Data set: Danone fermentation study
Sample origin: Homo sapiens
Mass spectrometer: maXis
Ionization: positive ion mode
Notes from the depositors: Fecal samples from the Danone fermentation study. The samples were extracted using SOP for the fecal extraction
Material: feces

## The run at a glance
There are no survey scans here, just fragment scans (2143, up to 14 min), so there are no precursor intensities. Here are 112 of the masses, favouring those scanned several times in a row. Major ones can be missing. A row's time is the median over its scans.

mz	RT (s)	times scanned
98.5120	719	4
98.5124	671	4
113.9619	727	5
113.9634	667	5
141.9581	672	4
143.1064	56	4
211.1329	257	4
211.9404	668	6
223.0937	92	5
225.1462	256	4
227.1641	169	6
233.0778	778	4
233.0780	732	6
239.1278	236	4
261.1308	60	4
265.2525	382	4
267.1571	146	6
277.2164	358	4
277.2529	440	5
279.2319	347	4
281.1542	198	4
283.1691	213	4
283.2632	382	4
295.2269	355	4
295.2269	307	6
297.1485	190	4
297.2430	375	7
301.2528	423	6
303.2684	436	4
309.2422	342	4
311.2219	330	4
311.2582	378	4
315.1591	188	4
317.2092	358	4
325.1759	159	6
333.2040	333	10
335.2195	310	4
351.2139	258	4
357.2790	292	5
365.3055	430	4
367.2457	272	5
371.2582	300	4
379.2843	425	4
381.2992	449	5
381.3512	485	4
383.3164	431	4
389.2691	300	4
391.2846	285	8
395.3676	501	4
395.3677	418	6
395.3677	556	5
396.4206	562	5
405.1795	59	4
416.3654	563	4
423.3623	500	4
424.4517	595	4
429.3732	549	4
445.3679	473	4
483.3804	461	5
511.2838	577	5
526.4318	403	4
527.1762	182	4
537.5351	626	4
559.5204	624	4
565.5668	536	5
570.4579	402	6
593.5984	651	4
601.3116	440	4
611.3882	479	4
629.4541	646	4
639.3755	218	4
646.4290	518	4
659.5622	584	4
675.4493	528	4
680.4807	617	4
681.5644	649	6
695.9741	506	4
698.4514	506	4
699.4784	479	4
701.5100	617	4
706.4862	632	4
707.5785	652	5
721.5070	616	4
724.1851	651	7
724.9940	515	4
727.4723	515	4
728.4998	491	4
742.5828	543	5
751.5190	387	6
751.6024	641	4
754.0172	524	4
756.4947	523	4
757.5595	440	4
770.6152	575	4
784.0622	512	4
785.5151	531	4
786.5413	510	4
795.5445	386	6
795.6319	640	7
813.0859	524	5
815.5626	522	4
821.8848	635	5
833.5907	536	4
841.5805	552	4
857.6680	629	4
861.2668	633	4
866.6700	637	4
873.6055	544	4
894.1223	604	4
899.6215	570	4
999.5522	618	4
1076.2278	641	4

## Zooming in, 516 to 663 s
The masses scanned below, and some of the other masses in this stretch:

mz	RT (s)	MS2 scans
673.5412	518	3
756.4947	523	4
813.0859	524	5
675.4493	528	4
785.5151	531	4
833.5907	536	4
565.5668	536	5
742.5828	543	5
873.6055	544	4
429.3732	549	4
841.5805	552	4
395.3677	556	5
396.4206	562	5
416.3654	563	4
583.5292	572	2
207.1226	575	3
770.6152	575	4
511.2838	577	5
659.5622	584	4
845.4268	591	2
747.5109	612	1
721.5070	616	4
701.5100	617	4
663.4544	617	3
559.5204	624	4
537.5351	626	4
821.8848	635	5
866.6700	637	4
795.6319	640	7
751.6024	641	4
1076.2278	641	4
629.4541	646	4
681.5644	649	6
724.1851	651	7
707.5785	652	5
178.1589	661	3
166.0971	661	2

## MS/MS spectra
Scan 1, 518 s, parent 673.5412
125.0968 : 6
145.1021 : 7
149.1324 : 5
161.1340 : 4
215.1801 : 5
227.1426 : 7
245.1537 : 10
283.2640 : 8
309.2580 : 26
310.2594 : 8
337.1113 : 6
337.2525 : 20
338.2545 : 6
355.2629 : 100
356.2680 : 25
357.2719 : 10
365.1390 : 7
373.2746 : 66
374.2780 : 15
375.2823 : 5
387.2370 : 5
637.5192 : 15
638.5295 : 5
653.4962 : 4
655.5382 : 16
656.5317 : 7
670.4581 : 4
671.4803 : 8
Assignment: Likely formula C42H72O6 ([M+H]+, ion C42H73O6+). (p = 0.98). Class: Steroids and steroid derivatives.
Fragment ions:
637.5192 C42H69O4+ (2 H2O lost)
373.2746 C24H37O3+
355.2629 C24H35O2+
337.2525 C24H33O+
309.2580 C23H33+
283.2640 C18H35O2+
245.1537 C16H21O2+
227.1426 C16H19O+
215.1801 C16H23+
149.1324 C11H17+
145.1021 C11H13+
125.0968 C8H13O+

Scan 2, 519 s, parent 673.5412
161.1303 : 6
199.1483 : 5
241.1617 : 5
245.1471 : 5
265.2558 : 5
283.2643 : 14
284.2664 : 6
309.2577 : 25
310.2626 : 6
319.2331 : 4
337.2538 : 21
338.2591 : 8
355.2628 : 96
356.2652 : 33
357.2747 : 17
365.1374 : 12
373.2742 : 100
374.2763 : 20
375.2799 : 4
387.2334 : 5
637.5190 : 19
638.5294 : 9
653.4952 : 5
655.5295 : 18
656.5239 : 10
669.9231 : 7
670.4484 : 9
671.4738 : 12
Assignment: Likely formula C42H72O6 ([M+H]+, ion C42H73O6+). (p = 0.97). Class: Steroids and steroid derivatives.
Fragment ions:
655.5295 C42H71O5+ (H2O lost)
637.5190 C42H69O4+ (2 H2O lost)
373.2742 C24H37O3+
355.2628 C24H35O2+
337.2538 C24H33O+
309.2577 C23H33+
283.2643 C18H35O2+
199.1483 C15H19+

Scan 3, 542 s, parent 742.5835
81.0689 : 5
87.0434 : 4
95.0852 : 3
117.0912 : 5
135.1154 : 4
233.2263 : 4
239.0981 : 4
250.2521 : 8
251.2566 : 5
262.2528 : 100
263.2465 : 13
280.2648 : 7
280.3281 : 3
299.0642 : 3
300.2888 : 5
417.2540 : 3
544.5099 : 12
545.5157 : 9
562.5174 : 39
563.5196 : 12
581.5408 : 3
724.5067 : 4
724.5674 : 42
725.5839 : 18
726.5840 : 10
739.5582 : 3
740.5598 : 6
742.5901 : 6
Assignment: Likely formula C42H79NO9 ([M+H]+, ion C42H80NO9+). (p = 0.95). Class: Sphingolipids.
Fragment ions:
742.5901 C42H80NO9+ precursor
562.5174 C36H68NO3+ (C6H12O6 lost)
545.5157 C33H69O5+ (C9H11NO4 lost)
544.5099 C36H66NO2+ (C6H14O7 lost)
300.2888 C18H38NO2+
262.2528 C18H32N+
250.2521 C17H32N+
117.0912 C6H13O2+
81.0689 C6H9+

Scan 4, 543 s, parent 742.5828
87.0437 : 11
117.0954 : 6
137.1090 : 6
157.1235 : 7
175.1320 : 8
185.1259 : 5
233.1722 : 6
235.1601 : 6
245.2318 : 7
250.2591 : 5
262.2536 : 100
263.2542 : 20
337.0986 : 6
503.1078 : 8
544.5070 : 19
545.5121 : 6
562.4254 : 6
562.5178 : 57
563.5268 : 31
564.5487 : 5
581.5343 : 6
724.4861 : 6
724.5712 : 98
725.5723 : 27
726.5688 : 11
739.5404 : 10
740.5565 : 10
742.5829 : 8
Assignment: Likely formula C42H79NO9 ([M+H]+, ion C42H80NO9+). (p = 0.97).
Fragment ions:
742.5829 C42H80NO9+ precursor
724.5712 C42H78NO8+ (H2O lost)
564.5487 C40H70N+
562.5178 C36H68NO3+ (C6H12O6 lost)
544.5070 C36H66NO2+ (C6H14O7 lost)
262.2536 C18H32N+
175.1320 C9H19O3+
87.0437 C4H7O2+

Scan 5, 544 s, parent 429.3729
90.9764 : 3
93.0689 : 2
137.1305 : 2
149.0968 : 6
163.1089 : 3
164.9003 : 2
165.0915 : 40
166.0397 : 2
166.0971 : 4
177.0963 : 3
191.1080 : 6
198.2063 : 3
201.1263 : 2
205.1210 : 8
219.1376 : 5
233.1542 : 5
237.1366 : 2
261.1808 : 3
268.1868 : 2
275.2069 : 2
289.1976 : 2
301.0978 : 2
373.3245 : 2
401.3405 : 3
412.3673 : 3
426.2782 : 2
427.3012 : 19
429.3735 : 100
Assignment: Composition C29H49O2+; not identified further. (p = 0.98).
Fragment ions:
429.3735 C29H49O2+ precursor
401.3405 C27H45O2+ (C2H4 lost)
233.1542 C15H21O2+ (C14H28 lost)
219.1376 C14H19O2+
165.0915 C10H13O2+
149.0968 C10H13O+
93.0689 C7H9+

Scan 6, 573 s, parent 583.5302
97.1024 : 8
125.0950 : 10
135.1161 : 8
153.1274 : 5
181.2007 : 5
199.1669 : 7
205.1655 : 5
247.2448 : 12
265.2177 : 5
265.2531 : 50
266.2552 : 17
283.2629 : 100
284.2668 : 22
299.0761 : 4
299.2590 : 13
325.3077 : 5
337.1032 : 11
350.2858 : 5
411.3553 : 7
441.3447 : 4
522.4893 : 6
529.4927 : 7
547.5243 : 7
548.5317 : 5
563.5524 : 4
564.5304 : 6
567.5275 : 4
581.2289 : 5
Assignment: Composition C36H71O5+; not identified further. (p = 0.94). Class: Fatty Acyls.
Fragment ions:
299.2590 C18H35O3+
283.2629 C18H35O2+
265.2531 C18H33O+
153.1274 C10H17O+
135.1161 C10H15+
Ranked candidates for C36H70O5 [M+H]+:
12-(12-hydroxyoctadecanoyloxy)octadecanoic acid, CCCCCCC(O)CCCCCCCCCCC(=O)OC(CCCCCC)CCCCCCCCCCC(=O)O: 15%
12-(7-hydroxyoctadecanoyloxy)octadecanoic acid, CCCCCCCCCCCC(O)CCCCCC(=O)OC(CCCCCC)CCCCCCCCCCC(=O)O: 11%
2-(2-hexadecanoyloxyethoxy)ethyl hexadecanoate, CCCCCCCCCCCCCCCC(=O)OCCOCCOC(=O)CCCCCCCCCCCCCCC: 4%
other: 70%

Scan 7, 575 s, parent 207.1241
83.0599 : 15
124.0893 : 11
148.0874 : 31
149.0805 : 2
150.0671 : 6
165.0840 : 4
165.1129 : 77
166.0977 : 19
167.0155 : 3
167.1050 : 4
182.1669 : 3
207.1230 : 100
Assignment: Likely formula C10H14N4O ([M+H]+, ion C10H15N4O+). (p = 0.96).
Fragment ions:
207.1230 C10H15N4O+ precursor
166.0977 C8H12N3O+ (C2H3N lost)
165.1129 C8H13N4+ (C2H2O lost)
150.0671 C7H8N3O+ (C3H7N lost)
148.0874 C8H10N3+ (C2H5NO lost)
83.0599 C4H7N2+ (C6H8N2O lost)

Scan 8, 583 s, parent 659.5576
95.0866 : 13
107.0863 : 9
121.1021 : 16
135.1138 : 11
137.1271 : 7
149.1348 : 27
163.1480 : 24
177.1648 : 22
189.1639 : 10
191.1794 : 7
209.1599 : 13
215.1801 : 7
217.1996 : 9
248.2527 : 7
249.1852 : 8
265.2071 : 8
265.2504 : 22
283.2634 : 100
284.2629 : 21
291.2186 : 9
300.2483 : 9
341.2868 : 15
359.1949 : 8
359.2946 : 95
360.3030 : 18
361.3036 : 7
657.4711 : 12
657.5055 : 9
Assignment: Tentative composition C42H75O5+. This scan alone may not settle the call. (p = 0.77).
Fragment ions:
360.3030 C24H40O2+•
359.2946 C24H39O2+
283.2634 C18H35O2+
249.1852 C16H25O2+
215.1801 C16H23+
191.1794 C14H23+
189.1639 C14H21+
163.1480 C12H19+
121.1021 C9H13+
107.0863 C8H11+

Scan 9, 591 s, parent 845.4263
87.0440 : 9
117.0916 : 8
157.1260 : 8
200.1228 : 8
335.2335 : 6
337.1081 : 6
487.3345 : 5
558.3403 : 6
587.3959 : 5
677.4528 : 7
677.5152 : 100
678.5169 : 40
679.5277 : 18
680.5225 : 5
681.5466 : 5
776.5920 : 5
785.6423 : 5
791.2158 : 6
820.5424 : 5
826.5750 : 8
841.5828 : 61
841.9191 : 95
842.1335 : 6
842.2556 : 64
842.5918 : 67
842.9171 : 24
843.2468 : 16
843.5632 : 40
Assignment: Low-mass fragments fit 117.0916 C6H13O2+, 87.0440 C4H7O2+.

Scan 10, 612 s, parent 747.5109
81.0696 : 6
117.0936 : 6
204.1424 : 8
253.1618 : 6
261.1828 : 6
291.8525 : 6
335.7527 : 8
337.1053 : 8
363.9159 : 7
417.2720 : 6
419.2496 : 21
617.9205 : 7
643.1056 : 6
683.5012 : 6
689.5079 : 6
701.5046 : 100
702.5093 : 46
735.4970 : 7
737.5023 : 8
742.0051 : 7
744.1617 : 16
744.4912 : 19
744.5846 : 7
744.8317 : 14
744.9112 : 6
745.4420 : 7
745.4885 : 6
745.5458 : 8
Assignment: Mass differences fit CH2O2 to 701.5046. Low-mass fragments fit 81.0696 C6H9+.

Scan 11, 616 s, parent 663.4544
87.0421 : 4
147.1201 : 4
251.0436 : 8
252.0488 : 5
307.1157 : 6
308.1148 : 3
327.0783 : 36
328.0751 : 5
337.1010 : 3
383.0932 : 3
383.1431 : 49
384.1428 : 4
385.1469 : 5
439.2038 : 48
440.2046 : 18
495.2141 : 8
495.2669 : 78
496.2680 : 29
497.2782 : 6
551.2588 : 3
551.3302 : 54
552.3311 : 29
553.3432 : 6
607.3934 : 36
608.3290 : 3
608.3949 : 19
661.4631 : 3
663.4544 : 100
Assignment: Neutral formula C42H63O4P ([M+H]+); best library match Tris(2,4-di-tert-butylphenyl)phosphate, SMILES CC(C)(C)c1ccc(OP(=O)(Oc2ccc(C(C)(C)C)cc2C(C)(C)C)Oc2ccc(C(C)(C)C)cc2C(C)(C)C)c(C(C)(C)C)c1.
Fragment ions:
663.4544 C42H64O4P+ precursor
607.3934 C38H56O4P+ (C4H8 lost)
551.3302 C34H48O4P+ (C8H16 lost)
495.2669 C30H40O4P+ (C12H24 lost)
439.2038 C26H32O4P+
327.0783 C18H16O4P+

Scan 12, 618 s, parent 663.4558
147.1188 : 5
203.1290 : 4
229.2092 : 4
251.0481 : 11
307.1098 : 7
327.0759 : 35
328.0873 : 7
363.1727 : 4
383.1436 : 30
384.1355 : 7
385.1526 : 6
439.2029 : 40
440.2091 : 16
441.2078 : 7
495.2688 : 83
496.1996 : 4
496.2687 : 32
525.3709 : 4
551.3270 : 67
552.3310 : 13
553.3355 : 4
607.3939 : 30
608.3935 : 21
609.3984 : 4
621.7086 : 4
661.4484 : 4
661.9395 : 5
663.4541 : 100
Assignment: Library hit: Tris(2,4-di-tert-butylphenyl)phosphate; C42H63O4P; [M+H]+; O(c1ccc(C(C)(C)C)cc1C(C)(C)C)P(=O)(Oc1ccc(C(C)(C)C)cc1C(C)(C)C)Oc1ccc(C(C)(C)C)cc1C(C)(C)C.
Fragment ions:
663.4541 C42H64O4P+ precursor
551.3270 C34H48O4P+ (C8H16 lost)
439.2029 C26H32O4P+

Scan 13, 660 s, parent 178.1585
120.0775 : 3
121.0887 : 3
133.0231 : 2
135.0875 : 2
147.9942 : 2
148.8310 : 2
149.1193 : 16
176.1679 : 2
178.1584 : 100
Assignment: Likely formula C12H19N ([M+H]+, ion C12H20N+). (p = 0.94).
Fragment ions:
178.1584 C12H20N+ precursor
149.1193 C10H15N+•
121.0887 C8H11N+•
Ranked candidates:
triethyl(phenyl)azanium, CC[N+](CC)(CC)c1ccccc1 as [M]+: 14%
3-methyl-2,6-dipropylpyridine, CCCc1ccc(C)c(CCC)n1 as [M+H]+: 6%
5-methyl-2,4-dipropylpyridine, CCCc1cc(CCC)c(C)cn1 as [M+H]+: 5%
other: 75%

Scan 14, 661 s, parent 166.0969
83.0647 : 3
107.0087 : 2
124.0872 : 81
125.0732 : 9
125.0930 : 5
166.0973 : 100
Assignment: Likely formula C8H11N3O ([M+H]+, ion C8H12N3O+). (p = 1.00). Class: Organonitrogen compounds.
Fragment ions:
166.0973 C8H12N3O+ precursor
124.0872 C6H10N3+ (C2H2O lost)
Ranked candidates for C8H11N3O [M+H]+:
N-(4,6-dimethylpyrimidin-2-yl)acetamide, CC(=O)Nc1nc(C)cc(C)n1: 5%
N-(2,5-dimethylpyrimidin-4-yl)acetamide, CC(=O)Nc1nc(C)ncc1C (in silico): 5%
other: 90%

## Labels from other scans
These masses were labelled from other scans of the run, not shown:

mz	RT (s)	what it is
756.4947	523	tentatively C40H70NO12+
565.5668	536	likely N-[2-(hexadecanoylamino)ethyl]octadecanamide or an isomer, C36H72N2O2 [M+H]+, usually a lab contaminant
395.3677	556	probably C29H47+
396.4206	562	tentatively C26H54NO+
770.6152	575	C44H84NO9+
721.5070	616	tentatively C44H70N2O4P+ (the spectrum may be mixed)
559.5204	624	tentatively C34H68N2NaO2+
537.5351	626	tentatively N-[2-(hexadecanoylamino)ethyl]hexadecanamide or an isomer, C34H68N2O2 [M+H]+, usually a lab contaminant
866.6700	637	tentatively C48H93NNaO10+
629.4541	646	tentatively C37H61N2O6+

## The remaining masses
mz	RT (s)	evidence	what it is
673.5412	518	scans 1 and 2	probably C42H72O6 [M+H]+
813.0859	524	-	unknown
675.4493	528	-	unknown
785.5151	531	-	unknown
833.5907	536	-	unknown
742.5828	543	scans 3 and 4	probably C42H79NO9 [M+H]+
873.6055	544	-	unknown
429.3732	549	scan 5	C29H49O2+
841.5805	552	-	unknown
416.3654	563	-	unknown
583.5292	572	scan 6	C36H71O5+
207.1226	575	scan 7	probably C10H14N4O [M+H]+
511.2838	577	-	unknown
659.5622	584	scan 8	tentatively C42H75O5+
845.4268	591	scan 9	unknown
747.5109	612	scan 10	unknown
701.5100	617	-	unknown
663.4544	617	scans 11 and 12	putatively Tris(2,4-di-tert-butylphenyl)phosphate, C42H63O4P [M+H]+, usually a lab contaminant
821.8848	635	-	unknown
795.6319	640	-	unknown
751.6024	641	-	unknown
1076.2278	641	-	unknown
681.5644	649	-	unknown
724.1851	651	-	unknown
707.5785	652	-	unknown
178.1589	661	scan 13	probably C12H19N [M+H]+
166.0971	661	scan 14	probably C8H11N3O [M+H]+